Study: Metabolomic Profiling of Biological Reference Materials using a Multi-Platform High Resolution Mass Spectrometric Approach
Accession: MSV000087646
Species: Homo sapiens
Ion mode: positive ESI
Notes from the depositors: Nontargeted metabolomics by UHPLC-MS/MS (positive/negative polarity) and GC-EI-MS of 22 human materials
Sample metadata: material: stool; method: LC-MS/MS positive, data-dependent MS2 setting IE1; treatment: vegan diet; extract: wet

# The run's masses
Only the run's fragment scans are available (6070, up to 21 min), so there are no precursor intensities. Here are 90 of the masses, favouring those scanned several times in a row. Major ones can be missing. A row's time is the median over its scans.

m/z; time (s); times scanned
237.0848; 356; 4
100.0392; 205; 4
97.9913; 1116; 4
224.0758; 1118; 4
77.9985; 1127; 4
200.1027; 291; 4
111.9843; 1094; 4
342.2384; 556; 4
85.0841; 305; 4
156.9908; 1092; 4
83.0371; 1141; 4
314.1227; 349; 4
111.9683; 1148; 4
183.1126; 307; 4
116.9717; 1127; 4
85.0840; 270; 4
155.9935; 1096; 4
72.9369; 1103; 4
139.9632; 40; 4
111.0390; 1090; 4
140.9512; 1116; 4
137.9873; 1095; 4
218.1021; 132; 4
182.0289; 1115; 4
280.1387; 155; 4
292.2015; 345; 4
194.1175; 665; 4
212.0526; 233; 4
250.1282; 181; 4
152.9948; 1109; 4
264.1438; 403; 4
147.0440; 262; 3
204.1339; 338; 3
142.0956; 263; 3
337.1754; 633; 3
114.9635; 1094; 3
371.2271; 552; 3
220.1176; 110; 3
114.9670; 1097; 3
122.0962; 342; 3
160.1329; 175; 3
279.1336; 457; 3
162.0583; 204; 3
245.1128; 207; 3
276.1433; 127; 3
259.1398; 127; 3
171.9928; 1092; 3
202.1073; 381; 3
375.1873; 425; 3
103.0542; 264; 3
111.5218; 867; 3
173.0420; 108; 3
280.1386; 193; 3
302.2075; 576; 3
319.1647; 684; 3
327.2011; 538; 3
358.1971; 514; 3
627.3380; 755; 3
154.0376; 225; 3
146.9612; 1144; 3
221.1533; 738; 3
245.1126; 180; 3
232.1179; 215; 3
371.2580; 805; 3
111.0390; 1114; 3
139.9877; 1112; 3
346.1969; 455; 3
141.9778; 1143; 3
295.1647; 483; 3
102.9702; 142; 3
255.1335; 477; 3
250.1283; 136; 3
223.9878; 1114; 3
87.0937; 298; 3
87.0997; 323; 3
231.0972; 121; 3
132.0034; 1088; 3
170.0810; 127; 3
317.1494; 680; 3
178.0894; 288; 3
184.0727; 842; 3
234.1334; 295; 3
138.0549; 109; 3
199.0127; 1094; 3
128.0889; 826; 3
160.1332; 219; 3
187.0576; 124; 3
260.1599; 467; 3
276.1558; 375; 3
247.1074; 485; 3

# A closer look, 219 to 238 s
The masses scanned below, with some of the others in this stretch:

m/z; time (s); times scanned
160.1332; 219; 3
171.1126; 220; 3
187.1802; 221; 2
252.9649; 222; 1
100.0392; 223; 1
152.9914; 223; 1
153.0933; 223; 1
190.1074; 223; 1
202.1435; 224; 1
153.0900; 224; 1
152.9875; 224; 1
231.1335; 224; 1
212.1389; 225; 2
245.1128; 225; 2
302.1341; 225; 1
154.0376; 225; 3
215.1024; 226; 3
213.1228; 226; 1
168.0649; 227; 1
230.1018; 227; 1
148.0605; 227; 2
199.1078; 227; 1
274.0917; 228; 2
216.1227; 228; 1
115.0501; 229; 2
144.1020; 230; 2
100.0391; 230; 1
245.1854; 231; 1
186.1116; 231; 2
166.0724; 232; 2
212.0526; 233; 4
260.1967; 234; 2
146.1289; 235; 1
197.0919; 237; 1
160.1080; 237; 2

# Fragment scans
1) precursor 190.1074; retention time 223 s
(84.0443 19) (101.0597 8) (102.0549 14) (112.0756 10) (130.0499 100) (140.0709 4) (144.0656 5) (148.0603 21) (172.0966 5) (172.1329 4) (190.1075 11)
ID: The ion is C8H16NO4+. Confidence 1.00. Likely class: Carboxylic acids and derivatives.
Annotated peaks:
- m/z 190.1075 precursor
- m/z 172.0966 C8H14NO3+
- m/z 148.0603 C5H10NO4+
- m/z 144.0656 C6H10NO3+
- m/z 130.0499 C5H8NO3+
- m/z 112.0756 C6H10NO+
- m/z 102.0549 C4H8NO2+
- m/z 101.0597 C5H9O2+
- m/z 84.0443 C4H6NO+

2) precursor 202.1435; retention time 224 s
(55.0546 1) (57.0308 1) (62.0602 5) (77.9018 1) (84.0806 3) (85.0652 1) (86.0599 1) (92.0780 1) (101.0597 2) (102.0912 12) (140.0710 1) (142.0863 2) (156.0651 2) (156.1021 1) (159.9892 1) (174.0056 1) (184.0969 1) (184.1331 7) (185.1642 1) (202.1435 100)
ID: C10H20NO3+; most likely C10H19NO3 as [M+H]+. No structure assigned. Confidence 0.89.
Annotated peaks:
- m/z 202.1435 precursor
- m/z 184.1331 C10H18NO2+
- m/z 156.1021 C8H14NO2+
- m/z 142.0863 C7H12NO2+
- m/z 140.0710 C7H10NO2+
- m/z 102.0912 C5H12NO+
- m/z 101.0597 C5H9O2+
- m/z 86.0599 C4H8NO+
- m/z 85.0652 C5H9O+
- m/z 84.0806 C5H10N+
- m/z 62.0602 C2H8NO+
- m/z 55.0546 C4H7+

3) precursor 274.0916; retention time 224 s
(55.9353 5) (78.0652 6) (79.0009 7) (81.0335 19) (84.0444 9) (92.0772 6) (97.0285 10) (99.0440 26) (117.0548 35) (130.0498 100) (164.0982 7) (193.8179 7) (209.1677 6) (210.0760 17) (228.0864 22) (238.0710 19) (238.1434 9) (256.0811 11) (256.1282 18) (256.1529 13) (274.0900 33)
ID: The ion is C11H16NO7+. Confidence 0.99. Likely class: Carboxylic acids and derivatives.
Annotated peaks:
- m/z 274.0900 precursor
- m/z 256.0811 C11H14NO6+
- m/z 238.0710 C11H12NO5+
- m/z 228.0864 C10H14NO5+
- m/z 210.0760 C10H12NO4+
- m/z 130.0498 C5H8NO3+
- m/z 117.0548 C5H9O3+
- m/z 99.0440 C5H7O2+
- m/z 97.0285 C5H5O2+
- m/z 84.0444 C4H6NO+
- m/z 81.0335 C5H5O+

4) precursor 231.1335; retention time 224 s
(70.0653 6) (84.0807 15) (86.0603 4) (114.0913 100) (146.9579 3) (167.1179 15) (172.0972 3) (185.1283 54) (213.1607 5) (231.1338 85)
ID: C10H19N2O4+; most likely C10H18N2O4 as [M+H]+. No structure assigned. Confidence 0.82. Likely class: Carboxylic acids and derivatives.
Annotated peaks:
- m/z 231.1338 precursor
- m/z 185.1283 C9H17N2O2+
- m/z 167.1179 C9H15N2O+
- m/z 114.0913 C6H12NO+
- m/z 86.0603 C4H8NO+
- m/z 84.0807 C5H10N+
- m/z 70.0653 C4H8N+

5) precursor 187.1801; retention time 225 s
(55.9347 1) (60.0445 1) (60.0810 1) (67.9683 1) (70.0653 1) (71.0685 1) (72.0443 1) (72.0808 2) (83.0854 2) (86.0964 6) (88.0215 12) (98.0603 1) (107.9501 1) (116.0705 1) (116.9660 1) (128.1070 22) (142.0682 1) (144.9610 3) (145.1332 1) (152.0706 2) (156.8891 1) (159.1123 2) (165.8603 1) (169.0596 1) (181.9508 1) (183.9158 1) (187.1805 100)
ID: The ion is C10H23N2O+. Confidence 0.94.
Annotated peaks:
- m/z 187.1805 precursor
- m/z 145.1332 C7H17N2O+
- m/z 128.1070 C7H14NO+
- m/z 98.0603 C5H8NO+
- m/z 86.0964 C5H12N+
- m/z 83.0854 C6H11+
- m/z 72.0808 C4H10N+
- m/z 72.0443 C3H6NO+
- m/z 70.0653 C4H8N+
- m/z 60.0810 C3H10N+
- m/z 60.0445 C2H6NO+

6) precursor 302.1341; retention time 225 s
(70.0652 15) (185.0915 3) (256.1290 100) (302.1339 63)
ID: C12H20N3O6+; most likely C12H19N3O6 as [M+H]+. No structure assigned. Confidence 0.79. Likely class: Carboxylic acids and derivatives.
Annotated peaks:
- m/z 302.1339 precursor
- m/z 256.1290 C11H18N3O4+
- m/z 70.0652 C4H8N+

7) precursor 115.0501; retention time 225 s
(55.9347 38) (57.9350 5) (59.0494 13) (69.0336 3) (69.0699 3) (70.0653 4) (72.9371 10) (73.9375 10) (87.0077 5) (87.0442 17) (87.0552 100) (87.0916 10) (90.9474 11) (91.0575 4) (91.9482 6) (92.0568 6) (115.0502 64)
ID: C4H7N2O2+; most likely C4H6N2O2 as [M+H]+. No structure assigned. Confidence 0.97.
Annotated peaks:
- m/z 115.0502 precursor
- m/z 87.0552 C3H7N2O+
- m/z 59.0494 C3H7O+
Ranked candidates for C4H6N2O2 [M+H]+:
- 2,5-Diketopiperazine, OC1=NCC(O)=NC1 0.07
- Dioxy-creatinine, CN1CC(O)=NC1=O 0.07
- other 0.86

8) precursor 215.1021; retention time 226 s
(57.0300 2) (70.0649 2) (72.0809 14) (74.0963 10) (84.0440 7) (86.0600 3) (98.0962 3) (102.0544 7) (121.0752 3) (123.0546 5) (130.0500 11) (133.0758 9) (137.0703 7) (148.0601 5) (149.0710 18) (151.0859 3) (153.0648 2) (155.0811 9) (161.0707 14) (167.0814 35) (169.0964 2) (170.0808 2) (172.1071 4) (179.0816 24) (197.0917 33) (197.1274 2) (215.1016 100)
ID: C9H15N2O4+; most likely C9H14N2O4 as [M+H]+. No structure assigned. Confidence 0.96.
Annotated peaks:
- m/z 215.1016 precursor
- m/z 197.0917 C9H13N2O3+
- m/z 179.0816 C9H11N2O2+
- m/z 170.0808 C8H12NO3+
- m/z 169.0964 C8H13N2O2+
- m/z 167.0814 C8H11N2O2+
- m/z 161.0707 C9H9N2O+
- m/z 155.0811 C7H11N2O2+
- m/z 151.0859 C8H11N2O+
- m/z 149.0710 C8H9N2O+
- m/z 148.0601 C5H10NO4+
- m/z 137.0703 C7H9N2O+
- m/z 133.0758 C8H9N2+
- m/z 130.0500 C5H8NO3+
- m/z 123.0546 C6H7N2O+
- m/z 121.0752 C7H9N2+
- m/z 102.0544 C4H8NO2+
- m/z 98.0962 C6H12N+
- m/z 86.0600 C4H8NO+
- m/z 84.0440 C4H6NO+
- m/z 74.0963 C4H12N+
- m/z 72.0809 C4H10N+
- m/z 70.0649 C4H8N+

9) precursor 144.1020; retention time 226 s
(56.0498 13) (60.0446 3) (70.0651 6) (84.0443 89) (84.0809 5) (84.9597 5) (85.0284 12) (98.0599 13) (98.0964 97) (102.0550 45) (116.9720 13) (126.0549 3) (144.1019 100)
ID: The ion is C7H14NO2+. Confidence 1.00.
Annotated peaks:
- m/z 144.1019 precursor
- m/z 102.0550 C4H8NO2+
- m/z 98.0964 C6H12N+
- m/z 98.0599 C5H8NO+
- m/z 85.0284 C4H5O2+
- m/z 84.0809 C5H10N+
- m/z 84.0443 C4H6NO+
- m/z 70.0651 C4H8N+
- m/z 56.0498 C3H6N+

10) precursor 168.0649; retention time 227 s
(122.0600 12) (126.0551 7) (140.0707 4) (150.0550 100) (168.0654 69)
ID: C8H10NO3+; most likely C8H9NO3 as [M+H]+. No structure assigned. Confidence 0.99.
Annotated peaks:
- m/z 168.0654 precursor
- m/z 150.0550 C8H8NO2+
- m/z 126.0551 C6H8NO2+
- m/z 122.0600 C7H8NO+
Ranked candidates for C8H9NO3 [M+H]+:
- Pyridoxal, Cc1ncc(CO)c(C=O)c1O 0.16
- 3-(5-hydroxy-2-pyridinyl)propanoic acid, O=C(O)CCc1ccc(O)cn1 0.06
- 3-(3-hydroxy-2-pyridinyl)propanoic acid, O=C(O)CCc1ncccc1O 0.06
- other 0.72

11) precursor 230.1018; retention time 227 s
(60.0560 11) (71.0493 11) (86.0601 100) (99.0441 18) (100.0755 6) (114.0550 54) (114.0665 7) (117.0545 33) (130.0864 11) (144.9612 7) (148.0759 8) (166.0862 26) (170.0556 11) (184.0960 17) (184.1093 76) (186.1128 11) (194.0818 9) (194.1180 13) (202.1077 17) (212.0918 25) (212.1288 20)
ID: Tentative composition C10H16NO5+. Another ion of the same compound would help confirm this. Confidence 0.81.
Annotated peaks:
- m/z 212.0918 C10H14NO4+
- m/z 202.1077 C9H16NO4+
- m/z 194.0818 C10H12NO3+
- m/z 184.0960 C9H14NO3+
- m/z 166.0862 C9H12NO2+
- m/z 148.0759 C9H10NO+
- m/z 130.0864 C6H12NO2+
- m/z 117.0545 C5H9O3+
- m/z 114.0550 C5H8NO2+
- m/z 100.0755 C5H10NO+
- m/z 99.0441 C5H7O2+
- m/z 86.0601 C4H8NO+
- m/z 71.0493 C4H7O+

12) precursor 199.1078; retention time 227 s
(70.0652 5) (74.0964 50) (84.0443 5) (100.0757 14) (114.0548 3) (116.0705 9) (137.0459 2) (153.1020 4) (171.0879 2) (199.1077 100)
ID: C9H15N2O3+; most likely C9H14N2O3 as [M+H]+. No structure assigned. Confidence 0.72.
Annotated peaks:
- m/z 199.1077 precursor
- m/z 153.1020 C8H13N2O+
- m/z 116.0705 C5H10NO2+
- m/z 114.0548 C5H8NO2+
- m/z 100.0757 C5H10NO+
- m/z 84.0443 C4H6NO+
- m/z 74.0964 C4H12N+
- m/z 70.0652 C4H8N+

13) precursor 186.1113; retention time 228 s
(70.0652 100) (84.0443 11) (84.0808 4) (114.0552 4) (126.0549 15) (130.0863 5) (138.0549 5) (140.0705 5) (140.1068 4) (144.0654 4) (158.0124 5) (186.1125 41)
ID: C9H16NO3+; most likely C9H15NO3 as [M+H]+. No structure assigned. Confidence 0.86.
Annotated peaks:
- m/z 186.1125 precursor
- m/z 144.0654 C6H10NO3+
- m/z 140.1068 C8H14NO+
- m/z 140.0705 C7H10NO2+
- m/z 138.0549 C7H8NO2+
- m/z 130.0863 C6H12NO2+
- m/z 126.0549 C6H8NO2+
- m/z 84.0808 C5H10N+
- m/z 84.0443 C4H6NO+
- m/z 70.0652 C4H8N+

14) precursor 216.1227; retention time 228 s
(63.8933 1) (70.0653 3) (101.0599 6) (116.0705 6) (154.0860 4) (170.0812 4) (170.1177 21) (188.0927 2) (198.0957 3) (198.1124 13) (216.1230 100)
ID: C10H18NO4+; most likely C10H17NO4 as [M+H]+. No structure assigned. Confidence 0.98. Likely class: Carboxylic acids and derivatives.
Annotated peaks:
- m/z 216.1230 precursor
- m/z 198.1124 C10H16NO3+
- m/z 188.0927 C8H14NO4+
- m/z 170.1177 C9H16NO2+
- m/z 170.0812 C8H12NO3+
- m/z 154.0860 C8H12NO2+
- m/z 116.0705 C5H10NO2+
- m/z 101.0599 C5H9O2+
- m/z 70.0653 C4H8N+
Ranked candidates for C10H17NO4 [M+H]+:
- CC(C)C(C(=O)O)N1CCCC1C(=O)O 0.14
- O=C(O)CCCCN1CCCC1C(=O)O (in silico) 0.04
- other 0.82

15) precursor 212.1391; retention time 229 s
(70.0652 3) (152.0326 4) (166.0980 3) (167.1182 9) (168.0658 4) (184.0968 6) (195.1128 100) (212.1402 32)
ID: The ion is C10H18N3O2+. This scan alone may not settle the call. Confidence 0.97.
Annotated peaks:
- m/z 212.1402 precursor
- m/z 195.1128 C10H15N2O2+
- m/z 167.1182 C9H15N2O+
Ranked candidates:
- O=C1C2CCCN2C(=O)C2CCCN12 as [M+NH4]+ 0.15
- NCCCC1NC(=O)C2CCCN2C1=O as [M+H]+ 0.04
- other 0.81

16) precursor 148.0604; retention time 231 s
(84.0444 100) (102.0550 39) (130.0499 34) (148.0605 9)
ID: Putatively glutamic acid (C5H9NO4, [M+H]+): NC(CCC(=O)O)C(=O)O. Belongs to Organic acids and derivatives > Carboxylic acids and derivatives.
Annotated peaks:
- m/z 148.0605 precursor
- m/z 130.0499 C5H8NO3+
- m/z 102.0550 C4H8NO2+
- m/z 84.0444 C4H6NO+

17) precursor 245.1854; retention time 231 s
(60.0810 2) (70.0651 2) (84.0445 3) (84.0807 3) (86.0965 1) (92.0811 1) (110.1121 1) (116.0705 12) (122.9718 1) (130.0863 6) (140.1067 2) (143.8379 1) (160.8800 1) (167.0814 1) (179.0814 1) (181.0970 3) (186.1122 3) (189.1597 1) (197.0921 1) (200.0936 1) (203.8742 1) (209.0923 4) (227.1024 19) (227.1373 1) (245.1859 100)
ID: Losses from the precursor: C3H9N to 186.1122. Low-mass fragments fit 140.1067 C8H14NO+, 130.0863 C6H12NO2+, 116.0705 C5H10NO2+, 86.0965 C5H12N+, 84.0807 C5H10N+, 84.0445 C4H6NO+, 70.0651 C4H8N+, 60.0810 C3H10N+.

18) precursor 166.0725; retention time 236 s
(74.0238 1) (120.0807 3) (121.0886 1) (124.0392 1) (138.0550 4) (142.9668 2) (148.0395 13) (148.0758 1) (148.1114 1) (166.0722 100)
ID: Low-mass fragments fit 138.0550 C7H8NO2+, 124.0392 C6H6NO2+, 120.0807 C8H10N+, 74.0238 C2H4NO2+.

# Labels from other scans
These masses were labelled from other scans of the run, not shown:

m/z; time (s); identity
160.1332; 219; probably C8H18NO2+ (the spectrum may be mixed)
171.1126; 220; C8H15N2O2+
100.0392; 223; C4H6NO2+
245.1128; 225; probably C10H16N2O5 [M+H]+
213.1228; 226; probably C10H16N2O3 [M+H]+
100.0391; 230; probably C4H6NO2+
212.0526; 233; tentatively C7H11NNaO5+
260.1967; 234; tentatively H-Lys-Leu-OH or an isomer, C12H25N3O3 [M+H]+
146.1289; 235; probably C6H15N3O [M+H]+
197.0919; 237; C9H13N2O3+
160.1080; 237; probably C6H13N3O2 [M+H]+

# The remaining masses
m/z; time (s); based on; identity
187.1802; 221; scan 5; C10H23N2O+
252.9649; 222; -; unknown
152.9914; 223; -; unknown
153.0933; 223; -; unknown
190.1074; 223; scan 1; C8H16NO4+
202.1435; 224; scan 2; probably C10H19NO3 [M+H]+
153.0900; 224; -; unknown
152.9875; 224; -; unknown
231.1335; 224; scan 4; probably C10H18N2O4 [M+H]+
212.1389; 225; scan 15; probably C10H18N3O2+
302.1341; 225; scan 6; probably C12H19N3O6 [M+H]+
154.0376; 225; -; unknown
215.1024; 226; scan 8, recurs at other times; probably C9H14N2O4 [M+H]+ (perhaps background, or a peak's tail)
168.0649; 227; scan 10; probably C8H9NO3 [M+H]+
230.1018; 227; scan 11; tentatively C10H16NO5+
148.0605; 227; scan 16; putatively glutamic acid, C5H9NO4 [M+H]+
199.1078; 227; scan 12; probably C9H14N2O3 [M+H]+
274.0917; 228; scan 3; C11H16NO7+
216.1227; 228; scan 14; probably C10H17NO4 [M+H]+
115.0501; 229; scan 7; probably C4H6N2O2 [M+H]+
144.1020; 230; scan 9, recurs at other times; C7H14NO2+ (perhaps background, or a peak's tail)
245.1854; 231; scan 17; unknown
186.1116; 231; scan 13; probably C9H15NO3 [M+H]+
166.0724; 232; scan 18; unknown